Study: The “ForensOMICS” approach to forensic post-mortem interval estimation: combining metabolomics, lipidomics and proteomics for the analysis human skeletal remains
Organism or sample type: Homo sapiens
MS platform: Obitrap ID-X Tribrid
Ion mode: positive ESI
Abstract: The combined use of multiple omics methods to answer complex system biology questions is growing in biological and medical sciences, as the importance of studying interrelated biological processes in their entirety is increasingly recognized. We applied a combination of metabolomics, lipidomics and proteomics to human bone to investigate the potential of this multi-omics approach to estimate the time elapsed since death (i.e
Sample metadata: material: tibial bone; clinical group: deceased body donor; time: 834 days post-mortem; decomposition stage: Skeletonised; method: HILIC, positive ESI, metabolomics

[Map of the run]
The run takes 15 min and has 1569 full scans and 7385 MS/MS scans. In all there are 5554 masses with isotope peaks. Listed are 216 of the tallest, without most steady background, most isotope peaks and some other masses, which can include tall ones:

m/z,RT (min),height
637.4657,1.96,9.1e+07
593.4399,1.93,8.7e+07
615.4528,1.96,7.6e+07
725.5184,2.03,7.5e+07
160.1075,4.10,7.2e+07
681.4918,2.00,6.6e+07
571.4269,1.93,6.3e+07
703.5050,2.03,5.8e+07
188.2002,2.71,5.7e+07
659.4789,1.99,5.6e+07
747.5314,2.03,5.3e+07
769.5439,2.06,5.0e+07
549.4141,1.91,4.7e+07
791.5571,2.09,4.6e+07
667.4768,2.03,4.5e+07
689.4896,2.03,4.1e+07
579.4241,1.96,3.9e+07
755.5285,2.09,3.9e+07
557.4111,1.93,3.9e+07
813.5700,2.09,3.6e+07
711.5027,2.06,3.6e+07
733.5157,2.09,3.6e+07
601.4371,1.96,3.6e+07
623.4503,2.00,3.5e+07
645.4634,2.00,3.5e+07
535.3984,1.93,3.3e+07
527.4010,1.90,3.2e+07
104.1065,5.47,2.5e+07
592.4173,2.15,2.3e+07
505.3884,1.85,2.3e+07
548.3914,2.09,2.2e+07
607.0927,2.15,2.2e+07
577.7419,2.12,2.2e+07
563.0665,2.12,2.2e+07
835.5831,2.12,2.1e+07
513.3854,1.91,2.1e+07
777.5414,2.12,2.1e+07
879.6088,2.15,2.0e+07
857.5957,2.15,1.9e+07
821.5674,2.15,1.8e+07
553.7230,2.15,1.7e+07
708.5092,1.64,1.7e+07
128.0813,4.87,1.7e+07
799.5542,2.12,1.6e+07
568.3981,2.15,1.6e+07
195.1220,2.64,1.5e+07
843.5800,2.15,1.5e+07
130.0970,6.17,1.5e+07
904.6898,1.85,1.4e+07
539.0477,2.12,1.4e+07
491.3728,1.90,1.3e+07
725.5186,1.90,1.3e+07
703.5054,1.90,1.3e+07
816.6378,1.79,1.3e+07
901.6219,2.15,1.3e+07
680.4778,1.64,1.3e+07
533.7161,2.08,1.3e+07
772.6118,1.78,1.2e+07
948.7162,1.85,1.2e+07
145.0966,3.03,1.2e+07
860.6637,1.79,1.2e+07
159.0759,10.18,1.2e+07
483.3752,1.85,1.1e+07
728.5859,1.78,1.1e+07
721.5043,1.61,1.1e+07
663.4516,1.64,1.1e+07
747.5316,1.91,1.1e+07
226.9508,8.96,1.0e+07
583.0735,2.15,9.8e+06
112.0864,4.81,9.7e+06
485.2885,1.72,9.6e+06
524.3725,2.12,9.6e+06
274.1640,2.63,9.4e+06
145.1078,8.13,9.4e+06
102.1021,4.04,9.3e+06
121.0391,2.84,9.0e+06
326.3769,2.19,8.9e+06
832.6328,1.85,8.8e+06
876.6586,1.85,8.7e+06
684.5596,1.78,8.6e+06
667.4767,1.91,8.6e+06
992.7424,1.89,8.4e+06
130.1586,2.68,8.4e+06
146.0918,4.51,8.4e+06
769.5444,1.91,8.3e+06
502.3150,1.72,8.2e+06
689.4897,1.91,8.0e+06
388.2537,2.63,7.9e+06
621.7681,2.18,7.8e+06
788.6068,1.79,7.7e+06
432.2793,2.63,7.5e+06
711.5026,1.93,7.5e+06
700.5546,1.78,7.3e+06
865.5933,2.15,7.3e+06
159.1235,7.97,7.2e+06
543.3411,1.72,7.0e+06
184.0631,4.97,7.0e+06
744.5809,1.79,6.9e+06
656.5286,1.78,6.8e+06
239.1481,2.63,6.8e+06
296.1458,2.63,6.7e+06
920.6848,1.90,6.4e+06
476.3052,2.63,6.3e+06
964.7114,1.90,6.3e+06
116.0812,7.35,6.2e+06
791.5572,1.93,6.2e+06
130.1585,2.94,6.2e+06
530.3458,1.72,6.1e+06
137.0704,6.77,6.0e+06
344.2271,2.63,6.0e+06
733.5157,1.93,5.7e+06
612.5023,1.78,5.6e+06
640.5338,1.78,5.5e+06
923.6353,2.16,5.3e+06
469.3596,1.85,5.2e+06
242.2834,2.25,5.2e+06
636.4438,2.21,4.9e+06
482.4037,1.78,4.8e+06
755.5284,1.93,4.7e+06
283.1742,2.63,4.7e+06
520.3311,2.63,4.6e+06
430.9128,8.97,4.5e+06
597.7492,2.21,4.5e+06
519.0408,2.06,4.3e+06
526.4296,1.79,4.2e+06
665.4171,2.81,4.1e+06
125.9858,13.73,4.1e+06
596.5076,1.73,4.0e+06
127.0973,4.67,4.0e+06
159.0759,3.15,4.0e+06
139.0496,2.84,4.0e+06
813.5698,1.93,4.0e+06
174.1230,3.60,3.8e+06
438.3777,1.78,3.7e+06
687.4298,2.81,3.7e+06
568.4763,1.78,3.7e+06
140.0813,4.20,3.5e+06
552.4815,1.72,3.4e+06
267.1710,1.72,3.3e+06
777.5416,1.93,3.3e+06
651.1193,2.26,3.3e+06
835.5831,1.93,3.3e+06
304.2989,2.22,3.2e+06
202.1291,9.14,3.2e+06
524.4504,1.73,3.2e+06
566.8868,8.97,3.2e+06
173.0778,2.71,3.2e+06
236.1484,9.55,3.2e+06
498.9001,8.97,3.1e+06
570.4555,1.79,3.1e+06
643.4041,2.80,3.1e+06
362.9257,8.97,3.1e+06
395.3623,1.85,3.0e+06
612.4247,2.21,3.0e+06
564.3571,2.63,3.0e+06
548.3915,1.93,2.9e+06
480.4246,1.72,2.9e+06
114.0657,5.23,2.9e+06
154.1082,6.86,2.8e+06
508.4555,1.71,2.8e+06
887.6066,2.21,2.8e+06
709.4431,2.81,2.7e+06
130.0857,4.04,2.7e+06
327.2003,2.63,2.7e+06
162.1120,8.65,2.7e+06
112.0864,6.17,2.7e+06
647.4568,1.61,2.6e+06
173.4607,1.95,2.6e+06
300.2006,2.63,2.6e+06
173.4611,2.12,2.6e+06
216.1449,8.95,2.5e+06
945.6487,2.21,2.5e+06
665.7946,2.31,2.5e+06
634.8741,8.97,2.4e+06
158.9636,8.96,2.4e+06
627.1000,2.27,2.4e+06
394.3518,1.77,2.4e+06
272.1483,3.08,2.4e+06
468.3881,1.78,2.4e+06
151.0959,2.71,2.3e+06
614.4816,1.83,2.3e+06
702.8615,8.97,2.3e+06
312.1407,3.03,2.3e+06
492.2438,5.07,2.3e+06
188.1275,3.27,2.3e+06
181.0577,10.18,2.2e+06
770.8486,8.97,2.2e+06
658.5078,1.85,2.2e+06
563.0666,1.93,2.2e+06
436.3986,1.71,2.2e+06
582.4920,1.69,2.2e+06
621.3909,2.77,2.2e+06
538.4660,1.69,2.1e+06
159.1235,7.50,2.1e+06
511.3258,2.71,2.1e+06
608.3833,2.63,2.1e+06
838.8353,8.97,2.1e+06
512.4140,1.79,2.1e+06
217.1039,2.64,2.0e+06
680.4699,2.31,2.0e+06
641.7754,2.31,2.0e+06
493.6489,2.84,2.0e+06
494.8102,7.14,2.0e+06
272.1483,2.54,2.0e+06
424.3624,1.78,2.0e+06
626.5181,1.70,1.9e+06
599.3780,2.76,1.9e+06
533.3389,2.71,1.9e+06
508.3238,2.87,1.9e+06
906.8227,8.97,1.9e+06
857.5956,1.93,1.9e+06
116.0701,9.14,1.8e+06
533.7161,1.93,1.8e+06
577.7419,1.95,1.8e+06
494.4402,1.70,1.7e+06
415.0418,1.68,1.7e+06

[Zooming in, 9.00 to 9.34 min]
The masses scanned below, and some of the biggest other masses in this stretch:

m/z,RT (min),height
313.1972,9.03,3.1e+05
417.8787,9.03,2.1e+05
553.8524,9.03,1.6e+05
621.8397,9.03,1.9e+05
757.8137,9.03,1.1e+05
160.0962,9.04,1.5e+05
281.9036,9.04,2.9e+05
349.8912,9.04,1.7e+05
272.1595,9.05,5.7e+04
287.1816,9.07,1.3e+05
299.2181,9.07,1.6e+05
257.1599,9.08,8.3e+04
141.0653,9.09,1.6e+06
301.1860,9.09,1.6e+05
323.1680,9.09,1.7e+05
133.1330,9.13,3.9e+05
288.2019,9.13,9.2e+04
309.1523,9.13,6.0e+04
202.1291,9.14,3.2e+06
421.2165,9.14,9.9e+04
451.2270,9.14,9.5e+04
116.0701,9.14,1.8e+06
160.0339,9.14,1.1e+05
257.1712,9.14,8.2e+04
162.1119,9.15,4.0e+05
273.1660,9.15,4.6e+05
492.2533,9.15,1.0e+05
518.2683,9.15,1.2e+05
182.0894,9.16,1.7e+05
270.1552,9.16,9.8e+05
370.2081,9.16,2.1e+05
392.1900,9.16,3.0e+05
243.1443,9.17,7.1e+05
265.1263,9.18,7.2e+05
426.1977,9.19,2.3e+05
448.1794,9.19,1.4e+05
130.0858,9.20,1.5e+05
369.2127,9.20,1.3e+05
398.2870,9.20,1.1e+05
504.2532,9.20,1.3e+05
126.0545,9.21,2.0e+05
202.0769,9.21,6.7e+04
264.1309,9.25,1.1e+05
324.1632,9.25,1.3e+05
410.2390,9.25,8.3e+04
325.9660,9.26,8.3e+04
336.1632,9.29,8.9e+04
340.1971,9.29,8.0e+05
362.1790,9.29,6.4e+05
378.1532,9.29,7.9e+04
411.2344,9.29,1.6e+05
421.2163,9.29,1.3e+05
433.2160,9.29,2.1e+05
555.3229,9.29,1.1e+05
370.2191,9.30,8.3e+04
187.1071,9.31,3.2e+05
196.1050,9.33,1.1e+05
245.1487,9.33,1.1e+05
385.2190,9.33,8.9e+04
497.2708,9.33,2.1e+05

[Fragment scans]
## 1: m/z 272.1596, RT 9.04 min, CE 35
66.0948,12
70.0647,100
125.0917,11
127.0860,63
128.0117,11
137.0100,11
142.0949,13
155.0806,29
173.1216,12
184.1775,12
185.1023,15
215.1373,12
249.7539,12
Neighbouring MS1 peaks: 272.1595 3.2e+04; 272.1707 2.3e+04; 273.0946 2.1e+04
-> [M+H]+ of C12H21N3O4; a weak lead is Gly-Pro-Val, CC(C)C(NC(=O)C1CCCN1C(=O)CN)C(=O)O or something close to it. (p = 0.53).
Annotated peaks:
  70.0647 C4H8N+
  127.0860 C6H11N2O+
  155.0806 C7H11N2O2+
  215.1373 C10H19N2O3+ loss of C2H3NO

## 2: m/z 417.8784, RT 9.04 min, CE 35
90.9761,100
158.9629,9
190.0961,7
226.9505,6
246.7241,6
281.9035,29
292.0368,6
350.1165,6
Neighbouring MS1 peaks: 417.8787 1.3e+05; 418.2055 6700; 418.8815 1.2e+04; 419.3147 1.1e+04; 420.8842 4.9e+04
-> Likely inorganic or metal-containing ion. A better scan would help confirm this. (p = 0.78)

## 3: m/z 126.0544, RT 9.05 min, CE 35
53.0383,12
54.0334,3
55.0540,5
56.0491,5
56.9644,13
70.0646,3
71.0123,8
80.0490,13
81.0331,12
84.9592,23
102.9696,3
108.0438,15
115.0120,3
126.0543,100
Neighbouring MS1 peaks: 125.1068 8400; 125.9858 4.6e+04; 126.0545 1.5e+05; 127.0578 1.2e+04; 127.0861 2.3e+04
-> Ion C6H8NO2+, likely [M+H]+ of C6H7NO2; structure open. (p = 0.77).
Chance of each structure for C6H7NO2 [M+H]+:
  0.05 2-methyl-4H-1,4-oxazepin-5-one, CC1=CNC(=O)C=CO1
  0.04 5-hydroxy-2-methyl-3H-pyridin-4-one, CC1=NC=C(O)C(=O)C1
  0.03 5-hydroxy-6-methyl-3H-pyridin-4-one, CC1=C(O)C(=O)CC=N1
  0.88 not listed
Annotated peaks:
  53.0383 C4H5+ loss of C2H3NO2
  54.0334 C3H4N+ loss of C3H4O2
  55.0540 C4H7+ loss of C2HNO2
  56.0491 C3H6N+ loss of C3H2O2
  70.0646 C4H8N+ loss of C2O2
  71.0123 C3H3O2+ loss of C3H5N
  80.0490 C5H6N+ loss of CH2O2
  81.0331 C5H5O+ loss of CH3NO
  108.0438 C6H6NO+ loss of H2O
  126.0543 C6H8NO2+ (precursor)

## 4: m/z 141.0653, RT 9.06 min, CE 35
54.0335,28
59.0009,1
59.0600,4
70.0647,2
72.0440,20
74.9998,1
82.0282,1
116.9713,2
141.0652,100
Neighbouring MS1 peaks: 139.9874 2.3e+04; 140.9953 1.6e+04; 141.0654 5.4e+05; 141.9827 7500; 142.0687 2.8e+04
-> Ion C6H9N2O2+, likely [M+H]+ of C6H8N2O2; structure open. (p = 0.96).
Annotated peaks:
  54.0335 C3H4N+ loss of C3H5NO2
  59.0600 C2H7N2+ loss of C4H2O2
  70.0647 C4H8N+ loss of C2HNO2
  72.0440 C3H6NO+ loss of C3H3NO
  82.0282 C4H4NO+ loss of C2H5NO
  141.0652 C6H9N2O2+ (precursor)

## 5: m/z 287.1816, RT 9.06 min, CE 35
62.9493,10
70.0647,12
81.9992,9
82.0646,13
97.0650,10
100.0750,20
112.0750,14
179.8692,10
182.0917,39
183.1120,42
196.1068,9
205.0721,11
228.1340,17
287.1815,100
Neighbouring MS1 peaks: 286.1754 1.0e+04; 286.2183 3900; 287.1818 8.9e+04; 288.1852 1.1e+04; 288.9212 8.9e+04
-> Best ion formula, uncertain: C11H23N6O3+. (p = 0.53).
Annotated peaks:
  70.0647 C4H8N+
  82.0646 C5H8N+
  97.0650 C6H9O+
  100.0750 C5H10NO+
  112.0750 C6H10NO+
  182.0917 C8H12N3O2+
  183.1120 C9H15N2O2+
  196.1068 C9H14N3O2+ loss of C2H9N3O
  287.1815 C11H23N6O3+ (precursor)

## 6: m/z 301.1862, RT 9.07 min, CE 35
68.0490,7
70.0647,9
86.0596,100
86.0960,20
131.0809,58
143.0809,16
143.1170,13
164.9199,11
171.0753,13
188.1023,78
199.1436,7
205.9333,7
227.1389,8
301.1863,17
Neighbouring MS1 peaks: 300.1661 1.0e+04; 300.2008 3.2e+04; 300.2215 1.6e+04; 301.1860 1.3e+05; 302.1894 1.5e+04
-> Ion C13H25N4O4+, likely [M+H]+ of C13H24N4O4; structure open. (p = 0.98). Likely class: Carboxylic acids and derivatives.
Chance of each structure for C13H24N4O4 [M+H]+:
  0.14 CC(C)CC(N)C(=O)NCC(=O)N1CC(O)CC1C(N)=O (in silico)
  0.08 CCC(C)C(N)C(=O)NCC(=O)N1CC(O)CC1C(N)=O (in silico)
  0.78 not listed
Annotated peaks:
  68.0490 C4H6N+
  70.0647 C4H8N+
  86.0596 C4H8NO+
  86.0960 C5H12N+
  131.0809 C5H11N2O2+
  143.0809 C6H11N2O2+
  143.1170 C7H15N2O+
  171.0753 C7H11N2O3+
  188.1023 C7H14N3O3+
  199.1436 C10H19N2O2+
  301.1863 C13H25N4O4+ (precursor)

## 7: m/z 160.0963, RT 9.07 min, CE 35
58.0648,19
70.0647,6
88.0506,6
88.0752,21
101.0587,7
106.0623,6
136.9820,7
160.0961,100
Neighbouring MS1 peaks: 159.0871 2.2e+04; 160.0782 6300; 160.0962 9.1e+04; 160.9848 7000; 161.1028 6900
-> Ion formula C7H14NO3+; adduct and structure open. (p = 0.95).
Chance of each structure for C7H14NO3 [M]+:
  0.12 4-hydroxy-1,1-dimethyl-3-pyrrolidin-1-iumcarboxylic acid, C[N+]1(C)CC(O)C(C(=O)O)C1
  0.05 Betonicine, C[N+]1(C)CC(O)CC1C(=O)O
  0.83 not listed
Annotated peaks:
  58.0648 C3H8N+
  70.0647 C4H8N+ loss of C3H6O3
  88.0752 C4H10NO+ loss of C3H4O2
  101.0587 C5H9O2+ loss of C2H5NO
  160.0961 C7H14NO3+ (precursor)

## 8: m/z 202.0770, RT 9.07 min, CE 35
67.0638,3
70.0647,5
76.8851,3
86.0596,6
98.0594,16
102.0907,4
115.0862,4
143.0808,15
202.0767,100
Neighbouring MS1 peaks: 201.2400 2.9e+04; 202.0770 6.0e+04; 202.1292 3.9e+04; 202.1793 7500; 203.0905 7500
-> Unknown.

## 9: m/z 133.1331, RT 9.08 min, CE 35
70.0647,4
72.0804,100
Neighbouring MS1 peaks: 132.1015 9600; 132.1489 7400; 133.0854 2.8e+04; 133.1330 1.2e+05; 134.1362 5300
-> Ion C6H17N2O+, likely [M+H]+ of C6H16N2O; structure open. (p = 0.87).
Chance of each structure for C6H16N2O [M+H]+:
  0.06 2-(dimethylamino)-N,N-dimethylethanamine oxide, CN(C)CC[N+](C)(C)[O-] (in silico)
  0.05 2-[2-(dimethylamino)ethoxy]ethanamine, CN(C)CCOCCN
  0.89 not listed
Annotated peaks:
  70.0647 C4H8N+
  72.0804 C4H10N+ loss of C2H7NO

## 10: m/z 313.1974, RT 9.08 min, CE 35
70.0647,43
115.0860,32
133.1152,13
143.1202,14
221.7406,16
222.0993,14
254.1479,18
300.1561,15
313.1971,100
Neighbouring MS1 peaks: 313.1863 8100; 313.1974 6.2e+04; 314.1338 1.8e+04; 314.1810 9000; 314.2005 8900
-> Ion C13H25N6O3+, likely [M+H]+ of C13H24N6O3; structure open. A better scan would help confirm this. (p = 0.89).
Chance of each structure for C13H24N6O3 [M+H]+:
  0.17 NC(=O)C1CCCN1C(=O)CNC(=O)CCCCN=C(N)N (in silico)
  0.83 not listed
Annotated peaks:
  70.0647 C4H8N+
  115.0860 C5H11N2O+
  222.0993 C11H14N2O3+•
  254.1479 C12H20N3O3+ loss of CH5N3
  313.1971 C13H25N6O3+ (precursor)

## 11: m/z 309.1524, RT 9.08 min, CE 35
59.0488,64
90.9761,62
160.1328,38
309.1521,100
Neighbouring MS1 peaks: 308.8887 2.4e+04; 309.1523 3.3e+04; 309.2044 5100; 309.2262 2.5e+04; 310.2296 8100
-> Ion C12H22N4NaO4+, likely [M+Na]+ of C12H22N4O4; structure open. A better scan would help confirm this. (p = 0.79) The spectrum may be mixed.
Annotated peaks:
  59.0488 C3H7O+
  160.1328 C8H18NO2+
  309.1521 C12H22N4NaO4+ (precursor)

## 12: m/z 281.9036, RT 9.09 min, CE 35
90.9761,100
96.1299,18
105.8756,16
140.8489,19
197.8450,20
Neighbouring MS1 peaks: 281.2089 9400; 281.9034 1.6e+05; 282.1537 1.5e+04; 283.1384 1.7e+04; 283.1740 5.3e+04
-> Likely inorganic or metal-containing ion. (p = 0.65)

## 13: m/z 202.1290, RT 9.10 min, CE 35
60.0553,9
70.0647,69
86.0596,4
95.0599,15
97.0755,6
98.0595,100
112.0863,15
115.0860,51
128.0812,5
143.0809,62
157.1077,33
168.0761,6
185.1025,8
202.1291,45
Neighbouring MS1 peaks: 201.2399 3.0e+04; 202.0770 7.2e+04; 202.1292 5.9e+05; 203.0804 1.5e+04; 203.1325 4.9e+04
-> Ion C7H16N5O2+, likely [M+H]+ of C7H15N5O2; structure open. (p = 0.99). Likely class: Carboxylic acids and derivatives.
Chance of each structure for C7H15N5O2 [M+H]+:
  0.08 NC(N)=NCCCC(N)C(=O)NC=O (in silico)
  0.07 5-(diaminomethylideneamino)-2-formamidopentanamide, NC(=O)C(CCCN=C(N)N)NC=O (in silico)
  0.03 2-(diaminomethylideneamino)-5-formamidopentanamide, NC(=O)C(CCCNC=O)N=C(N)N
  0.82 not listed
Annotated peaks:
  70.0647 C4H8N+
  86.0596 C4H8NO+
  95.0599 C5H7N2+
  97.0755 C5H9N2+
  98.0595 C5H8NO+
  112.0863 C5H10N3+ loss of C2H6N2O2
  115.0860 C5H11N2O+ loss of C2H5N3O
  128.0812 C5H10N3O+ loss of C2H6N2O
  143.0809 C6H11N2O2+ loss of CH5N3
  157.1077 C6H13N4O+ loss of CH3NO
  185.1025 C7H13N4O2+ loss of NH3
  202.1291 C7H16N5O2+ (precursor)

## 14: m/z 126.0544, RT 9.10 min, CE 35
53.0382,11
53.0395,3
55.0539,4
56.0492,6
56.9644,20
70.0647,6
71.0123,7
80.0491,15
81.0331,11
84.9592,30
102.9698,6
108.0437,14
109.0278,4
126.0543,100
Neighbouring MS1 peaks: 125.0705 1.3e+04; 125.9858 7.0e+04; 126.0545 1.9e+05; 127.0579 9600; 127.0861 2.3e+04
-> Ion C6H8NO2+, likely [M+H]+ of C6H7NO2; structure open. (p = 0.76).
Chance of each structure for C6H7NO2 [M+H]+:
  0.05 2-methyl-4H-1,4-oxazepin-5-one, CC1=CNC(=O)C=CO1
  0.04 5-hydroxy-2-methyl-3H-pyridin-4-one, CC1=NC=C(O)C(=O)C1
  0.03 5-hydroxy-6-methyl-3H-pyridin-4-one, CC1=C(O)C(=O)CC=N1
  0.88 not listed
Annotated peaks:
  53.0382 C4H5+ loss of C2H3NO2
  55.0539 C4H7+ loss of C2HNO2
  56.0492 C3H6N+ loss of C3H2O2
  70.0647 C4H8N+ loss of C2O2
  71.0123 C3H3O2+ loss of C3H5N
  80.0491 C5H6N+ loss of CH2O2
  81.0331 C5H5O+ loss of CH3NO
  108.0437 C6H6NO+ loss of H2O
  109.0278 C6H5O2+ loss of NH3
  126.0543 C6H8NO2+ (precursor)

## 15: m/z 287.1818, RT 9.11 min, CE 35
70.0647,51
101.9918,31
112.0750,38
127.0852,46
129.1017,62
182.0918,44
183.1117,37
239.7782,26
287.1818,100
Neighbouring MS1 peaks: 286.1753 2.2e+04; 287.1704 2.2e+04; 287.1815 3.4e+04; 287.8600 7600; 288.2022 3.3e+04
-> Ion formula C11H23N6O3+; adduct and structure open. This ion alone may not settle the call. (p = 0.97).
Annotated peaks:
  70.0647 C4H8N+
  112.0750 C6H10NO+
  127.0852 C6H11N2O+
  129.1017 C6H13N2O+
  182.0918 C8H12N3O2+
  183.1117 C9H15N2O2+
  287.1818 C11H23N6O3+ (precursor)

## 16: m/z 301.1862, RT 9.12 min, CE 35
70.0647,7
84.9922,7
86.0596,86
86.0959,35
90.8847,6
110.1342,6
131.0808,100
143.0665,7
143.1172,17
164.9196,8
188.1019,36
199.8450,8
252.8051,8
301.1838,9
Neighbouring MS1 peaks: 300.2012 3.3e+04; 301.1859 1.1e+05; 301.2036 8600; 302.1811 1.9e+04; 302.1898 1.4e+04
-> Ion C13H25N4O4+, likely [M+H]+ of C13H24N4O4; structure open. (p = 0.98).
Chance of each structure for C13H24N4O4 [M+H]+:
  0.14 CC(C)CC(N)C(=O)NCC(=O)N1CC(O)CC1C(N)=O (in silico)
  0.08 CCC(C)C(N)C(=O)NCC(=O)N1CC(O)CC1C(N)=O (in silico)
  0.78 not listed
Annotated peaks:
  70.0647 C4H8N+
  84.9922 C3HO3+
  86.0596 C4H8NO+
  86.0959 C5H12N+
  131.0808 C5H11N2O2+
  143.1172 C7H15N2O+
  188.1019 C7H14N3O3+
  301.1838 C13H25N4O4+ (precursor)

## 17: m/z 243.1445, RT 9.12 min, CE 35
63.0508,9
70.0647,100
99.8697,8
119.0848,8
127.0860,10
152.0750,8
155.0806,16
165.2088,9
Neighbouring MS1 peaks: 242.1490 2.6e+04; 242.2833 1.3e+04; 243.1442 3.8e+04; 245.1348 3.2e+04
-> Ion C10H19N4O3+, likely [M+H]+ of C10H18N4O3; structure open. (p = 0.95).
Chance of each structure for C10H18N4O3 [M+H]+:
  0.23 CC(NC(=O)C1CCCN1C(=O)CN)C(N)=O (in silico)
  0.77 not listed
Annotated peaks:
  70.0647 C4H8N+
  127.0860 C6H11N2O+
  155.0806 C7H11N2O2+ loss of C3H8N2O

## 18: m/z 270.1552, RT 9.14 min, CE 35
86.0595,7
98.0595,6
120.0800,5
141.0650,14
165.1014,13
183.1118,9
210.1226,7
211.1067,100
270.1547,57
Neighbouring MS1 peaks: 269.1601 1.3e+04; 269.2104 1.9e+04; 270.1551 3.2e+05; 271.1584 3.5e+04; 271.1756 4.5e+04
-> Ion C11H20N5O3+, likely [M+H]+ of C11H19N5O3; structure open. (p = 0.96). Likely class: Carboxylic acids and derivatives.
Chance of each structure for C11H19N5O3 [M+H]+:
  0.20 N=C(N)NCCCC1NC(=O)C2CC(O)CN2C1=O (in silico)
  0.80 not listed
Annotated peaks:
  86.0595 C4H8NO+
  98.0595 C5H8NO+
  120.0800 C8H10N+
  141.0650 C6H9N2O2+
  165.1014 C9H13N2O+
  183.1118 C9H15N2O2+ loss of C2H5N3O
  210.1226 C10H16N3O2+ loss of CH4N2O
  211.1067 C10H15N2O3+ loss of CH5N3
  270.1547 C11H20N5O3+ (precursor)

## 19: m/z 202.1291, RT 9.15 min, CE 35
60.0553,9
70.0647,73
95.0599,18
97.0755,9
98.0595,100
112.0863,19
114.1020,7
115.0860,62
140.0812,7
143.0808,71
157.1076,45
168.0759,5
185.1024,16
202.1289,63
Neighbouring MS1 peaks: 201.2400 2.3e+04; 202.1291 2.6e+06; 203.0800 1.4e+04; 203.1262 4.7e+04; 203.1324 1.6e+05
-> Ion C7H16N5O2+, likely [M+H]+ of C7H15N5O2; structure open. (p = 0.99). Likely class: Carboxylic acids and derivatives.
Chance of each structure for C7H15N5O2 [M+H]+:
  0.08 NC(N)=NCCCC(N)C(=O)NC=O (in silico)
  0.07 5-(diaminomethylideneamino)-2-formamidopentanamide, NC(=O)C(CCCN=C(N)N)NC=O (in silico)
  0.03 2-(diaminomethylideneamino)-5-formamidopentanamide, NC(=O)C(CCCNC=O)N=C(N)N
  0.82 not listed
Annotated peaks:
  70.0647 C4H8N+
  95.0599 C5H7N2+
  97.0755 C5H9N2+
  98.0595 C5H8NO+
  112.0863 C5H10N3+ loss of C2H6N2O2
  114.1020 C5H12N3+ loss of C2H4N2O2
  115.0860 C5H11N2O+ loss of C2H5N3O
  140.0812 C6H10N3O+ loss of CH6N2O
  143.0808 C6H11N2O2+ loss of CH5N3
  157.1076 C6H13N4O+ loss of CH3NO
  185.1024 C7H13N4O2+ loss of NH3
  202.1289 C7H16N5O2+ (precursor)

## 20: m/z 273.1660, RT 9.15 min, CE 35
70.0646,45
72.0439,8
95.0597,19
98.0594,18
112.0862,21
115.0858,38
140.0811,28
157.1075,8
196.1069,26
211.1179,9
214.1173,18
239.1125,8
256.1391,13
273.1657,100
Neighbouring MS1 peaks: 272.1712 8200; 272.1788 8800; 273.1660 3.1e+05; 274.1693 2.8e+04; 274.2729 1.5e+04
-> Ion C10H21N6O3+, likely [M+H]+ of C10H20N6O3; structure open. (p = 0.99).
Annotated peaks:
  70.0646 C4H8N+
  72.0439 C3H6NO+
  95.0597 C5H7N2+
  98.0594 C5H8NO+
  112.0862 C5H10N3+
  115.0858 C5H11N2O+
  140.0811 C6H10N3O+
  157.1075 C6H13N4O+
  196.1069 C9H14N3O2+ loss of CH7N3O
  211.1179 C9H15N4O2+ loss of CH6N2O
  214.1173 C9H16N3O3+ loss of CH5N3
  256.1391 C10H18N5O3+ loss of NH3
  273.1657 C10H21N6O3+ (precursor)

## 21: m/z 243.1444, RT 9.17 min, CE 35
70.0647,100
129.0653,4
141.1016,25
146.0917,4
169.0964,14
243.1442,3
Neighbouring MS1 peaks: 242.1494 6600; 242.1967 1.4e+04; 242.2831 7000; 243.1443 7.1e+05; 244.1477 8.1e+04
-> Ion formula C10H19N4O3+; adduct and structure open. (p = 1.00). Likely class: Carboxylic acids and derivatives.
Annotated peaks:
  70.0647 C4H8N+
  141.1016 C7H13N2O+
  146.0917 C5H12N3O2+ loss of C5H7NO
  169.0964 C8H13N2O2+ loss of C2H6N2O
  243.1442 C10H19N4O3+ (precursor)

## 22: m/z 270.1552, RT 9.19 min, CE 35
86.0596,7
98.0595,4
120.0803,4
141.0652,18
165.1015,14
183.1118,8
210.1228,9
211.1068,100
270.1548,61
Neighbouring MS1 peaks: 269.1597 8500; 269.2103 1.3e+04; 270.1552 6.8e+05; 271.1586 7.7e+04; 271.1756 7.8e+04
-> Ion C11H20N5O3+, likely [M+H]+ of C11H19N5O3; structure open. (p = 0.97). Likely class: Carboxylic acids and derivatives.
Chance of each structure for C11H19N5O3 [M+H]+:
  0.20 N=C(N)NCCCC1NC(=O)C2CC(O)CN2C1=O (in silico)
  0.80 not listed
Annotated peaks:
  86.0596 C4H8NO+
  98.0595 C5H8NO+
  120.0803 C8H10N+
  141.0652 C6H9N2O2+
  165.1015 C9H13N2O+
  183.1118 C9H15N2O2+ loss of C2H5N3O
  210.1228 C10H16N3O2+ loss of CH4N2O
  211.1068 C10H15N2O3+ loss of CH5N3
  270.1548 C11H20N5O3+ (precursor)

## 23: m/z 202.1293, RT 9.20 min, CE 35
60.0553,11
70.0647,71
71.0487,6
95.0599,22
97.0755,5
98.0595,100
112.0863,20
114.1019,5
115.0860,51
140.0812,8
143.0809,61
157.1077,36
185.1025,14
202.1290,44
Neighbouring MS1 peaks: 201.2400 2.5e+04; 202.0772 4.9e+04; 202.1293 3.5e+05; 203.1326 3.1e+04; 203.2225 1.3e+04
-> Ion C7H16N5O2+, likely [M+H]+ of C7H15N5O2; structure open. (p = 0.99). Likely class: Carboxylic acids and derivatives.
Chance of each structure for C7H15N5O2 [M+H]+:
  0.08 NC(N)=NCCCC(N)C(=O)NC=O (in silico)
  0.07 5-(diaminomethylideneamino)-2-formamidopentanamide, NC(=O)C(CCCN=C(N)N)NC=O (in silico)
  0.03 2-(diaminomethylideneamino)-5-formamidopentanamide, NC(=O)C(CCCNC=O)N=C(N)N
  0.82 not listed
Annotated peaks:
  70.0647 C4H8N+
  71.0487 C4H7O+
  95.0599 C5H7N2+
  97.0755 C5H9N2+
  98.0595 C5H8NO+
  112.0863 C5H10N3+ loss of C2H6N2O2
  114.1019 C5H12N3+ loss of C2H4N2O2
  115.0860 C5H11N2O+ loss of C2H5N3O
  140.0812 C6H10N3O+ loss of CH6N2O
  143.0809 C6H11N2O2+ loss of CH5N3
  157.1077 C6H13N4O+ loss of CH3NO
  185.1025 C7H13N4O2+ loss of NH3
  202.1290 C7H16N5O2+ (precursor)

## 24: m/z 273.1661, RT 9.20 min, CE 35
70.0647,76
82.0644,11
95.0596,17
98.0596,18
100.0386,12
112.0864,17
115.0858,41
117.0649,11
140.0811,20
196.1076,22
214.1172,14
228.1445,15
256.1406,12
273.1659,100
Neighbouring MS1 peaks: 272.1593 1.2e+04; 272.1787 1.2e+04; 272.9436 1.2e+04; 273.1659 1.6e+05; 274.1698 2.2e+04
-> Ion C10H21N6O3+, likely [M+H]+ of C10H20N6O3; structure open. (p = 0.97). Likely class: Carboxylic acids and derivatives.
Annotated peaks:
  70.0647 C4H8N+
  82.0644 C5H8N+
  95.0596 C5H7N2+
  98.0596 C5H8NO+
  100.0386 C4H6NO2+
  112.0864 C5H10N3+
  115.0858 C5H11N2O+
  117.0649 C4H9N2O2+
  140.0811 C6H10N3O+
  196.1076 C9H14N3O2+ loss of CH7N3O
  214.1172 C9H16N3O3+ loss of CH5N3
  228.1445 C9H18N5O2+ loss of CH3NO
  273.1659 C10H21N6O3+ (precursor)

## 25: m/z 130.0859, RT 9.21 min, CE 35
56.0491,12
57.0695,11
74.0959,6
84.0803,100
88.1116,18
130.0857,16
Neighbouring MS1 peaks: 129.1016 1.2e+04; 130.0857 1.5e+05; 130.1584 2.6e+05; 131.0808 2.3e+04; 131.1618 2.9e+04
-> Ion C6H12NO2+, likely [M+H]+ of C6H11NO2; structure open. (p = 0.98). Likely class: Carboxylic acids and derivatives.
Annotated peaks:
  56.0491 C3H6N+ loss of C3H6O2
  57.0695 C4H9+ loss of C2H3NO2
  74.0959 C4H12N+ loss of C2O2
  84.0803 C5H10N+ loss of CH2O2
  130.0857 C6H12NO2+ (precursor)

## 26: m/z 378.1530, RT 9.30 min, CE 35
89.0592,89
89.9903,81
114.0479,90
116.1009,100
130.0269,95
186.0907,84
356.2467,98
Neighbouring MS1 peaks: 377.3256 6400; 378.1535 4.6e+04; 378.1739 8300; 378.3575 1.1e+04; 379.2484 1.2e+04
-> Ion formula C15H25KN5O4+; adduct and structure open. This ion alone may not settle the call. Some main peaks are unassigned, so the spectrum may be mixed.

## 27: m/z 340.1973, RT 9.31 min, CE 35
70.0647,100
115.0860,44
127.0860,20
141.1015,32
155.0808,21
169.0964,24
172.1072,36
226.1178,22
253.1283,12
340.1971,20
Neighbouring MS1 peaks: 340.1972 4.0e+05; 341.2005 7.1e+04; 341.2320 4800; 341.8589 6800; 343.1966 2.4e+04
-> Elutes with scan 26, and the two masses fit one molecule, C15H25N5O4, as [M+K]+ there and [M+H]+ here. So this ion is probably C15H26N5O4+.
Chance of each structure for C15H25N5O4 [M+H]+:
  0.15 CC(NC(=O)C1CCCN1)C(=O)NCC(=O)N1CCCC1C(N)=O (in silico)
  0.85 not listed
Annotated peaks:
  70.0647 C4H8N+
  115.0860 C5H11N2O+
  127.0860 C6H11N2O+
  141.1015 C7H13N2O+
  155.0808 C7H11N2O2+
  169.0964 C8H13N2O2+
  172.1072 C7H14N3O2+
  226.1178 C10H16N3O3+
  253.1283 C11H17N4O3+ loss of C4H9NO
  340.1971 C15H26N5O4+ (precursor)

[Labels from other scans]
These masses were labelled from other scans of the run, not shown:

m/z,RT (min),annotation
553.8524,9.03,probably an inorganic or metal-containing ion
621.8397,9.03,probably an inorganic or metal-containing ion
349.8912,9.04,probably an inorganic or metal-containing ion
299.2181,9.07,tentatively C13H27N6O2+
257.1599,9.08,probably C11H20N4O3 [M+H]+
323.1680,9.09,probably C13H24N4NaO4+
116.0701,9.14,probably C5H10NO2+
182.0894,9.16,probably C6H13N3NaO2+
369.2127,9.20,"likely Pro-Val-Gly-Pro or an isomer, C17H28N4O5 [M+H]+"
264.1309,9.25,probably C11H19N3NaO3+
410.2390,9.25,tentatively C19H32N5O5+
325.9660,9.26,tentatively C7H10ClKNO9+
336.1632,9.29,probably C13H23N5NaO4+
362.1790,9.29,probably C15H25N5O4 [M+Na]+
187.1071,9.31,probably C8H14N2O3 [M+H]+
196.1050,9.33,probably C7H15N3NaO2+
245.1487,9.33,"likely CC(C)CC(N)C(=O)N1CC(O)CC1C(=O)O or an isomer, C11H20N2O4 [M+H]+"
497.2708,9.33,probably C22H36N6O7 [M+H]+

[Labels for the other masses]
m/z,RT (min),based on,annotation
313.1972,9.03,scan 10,probably C13H24N6O3 [M+H]+
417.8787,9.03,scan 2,probably an inorganic or metal-containing ion
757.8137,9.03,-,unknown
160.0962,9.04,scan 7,C7H14NO3+
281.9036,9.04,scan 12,probably an inorganic or metal-containing ion
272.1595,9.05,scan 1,"tentatively Gly-Pro-Val or an isomer, C12H21N3O4 [M+H]+"
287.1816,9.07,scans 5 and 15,tentatively C11H23N6O3+
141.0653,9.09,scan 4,probably C6H8N2O2 [M+H]+
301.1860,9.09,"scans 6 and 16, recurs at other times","probably C13H24N4O4 [M+H]+ (perhaps background, or a peak's tail)"
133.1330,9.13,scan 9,probably C6H16N2O [M+H]+
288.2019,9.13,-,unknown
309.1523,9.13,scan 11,probably C12H22N4O4 [M+Na]+ (the spectrum may be mixed)
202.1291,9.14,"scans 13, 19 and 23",probably C7H15N5O2 [M+H]+
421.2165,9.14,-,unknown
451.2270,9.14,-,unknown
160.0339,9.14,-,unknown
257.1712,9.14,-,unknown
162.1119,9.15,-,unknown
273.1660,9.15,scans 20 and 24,probably C10H20N6O3 [M+H]+
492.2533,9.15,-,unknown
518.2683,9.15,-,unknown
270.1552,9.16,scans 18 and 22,probably C11H19N5O3 [M+H]+
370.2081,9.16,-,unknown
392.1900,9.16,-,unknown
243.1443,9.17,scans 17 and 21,probably C10H18N4O3 [M+H]+
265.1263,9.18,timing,probably [M+Na]+ of the molecule that gives 243.1443 (C10H18N4O3)
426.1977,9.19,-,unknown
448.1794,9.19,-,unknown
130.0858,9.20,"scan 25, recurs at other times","probably C6H11NO2 [M+H]+ (perhaps background, or a peak's tail)"
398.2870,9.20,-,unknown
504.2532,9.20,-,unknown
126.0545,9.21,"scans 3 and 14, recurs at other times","probably C6H7NO2 [M+H]+ (perhaps background, or a peak's tail)"
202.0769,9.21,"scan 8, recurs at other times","unknown (perhaps background, or a peak's tail)"
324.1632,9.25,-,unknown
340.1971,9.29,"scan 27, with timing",probably [M+H]+ of the molecule that gives 362.1790 (C15H25N5O4)
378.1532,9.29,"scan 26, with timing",probably [M+K]+ of the molecule that gives 362.1790 (C15H25N5O4)
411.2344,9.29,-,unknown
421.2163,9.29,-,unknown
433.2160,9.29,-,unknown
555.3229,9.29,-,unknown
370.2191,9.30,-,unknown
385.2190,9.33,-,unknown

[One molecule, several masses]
- At 9.17 min, 2 masses probably come from one molecule, C10H18N4O3: 243.1443 [M+H]+ and 265.1263 [M+Na]+.
- At 9.29 min, 3 masses probably come from one molecule, C15H25N5O4: 362.1790 [M+Na]+, 340.1971 [M+H]+ and 378.1532 [M+K]+.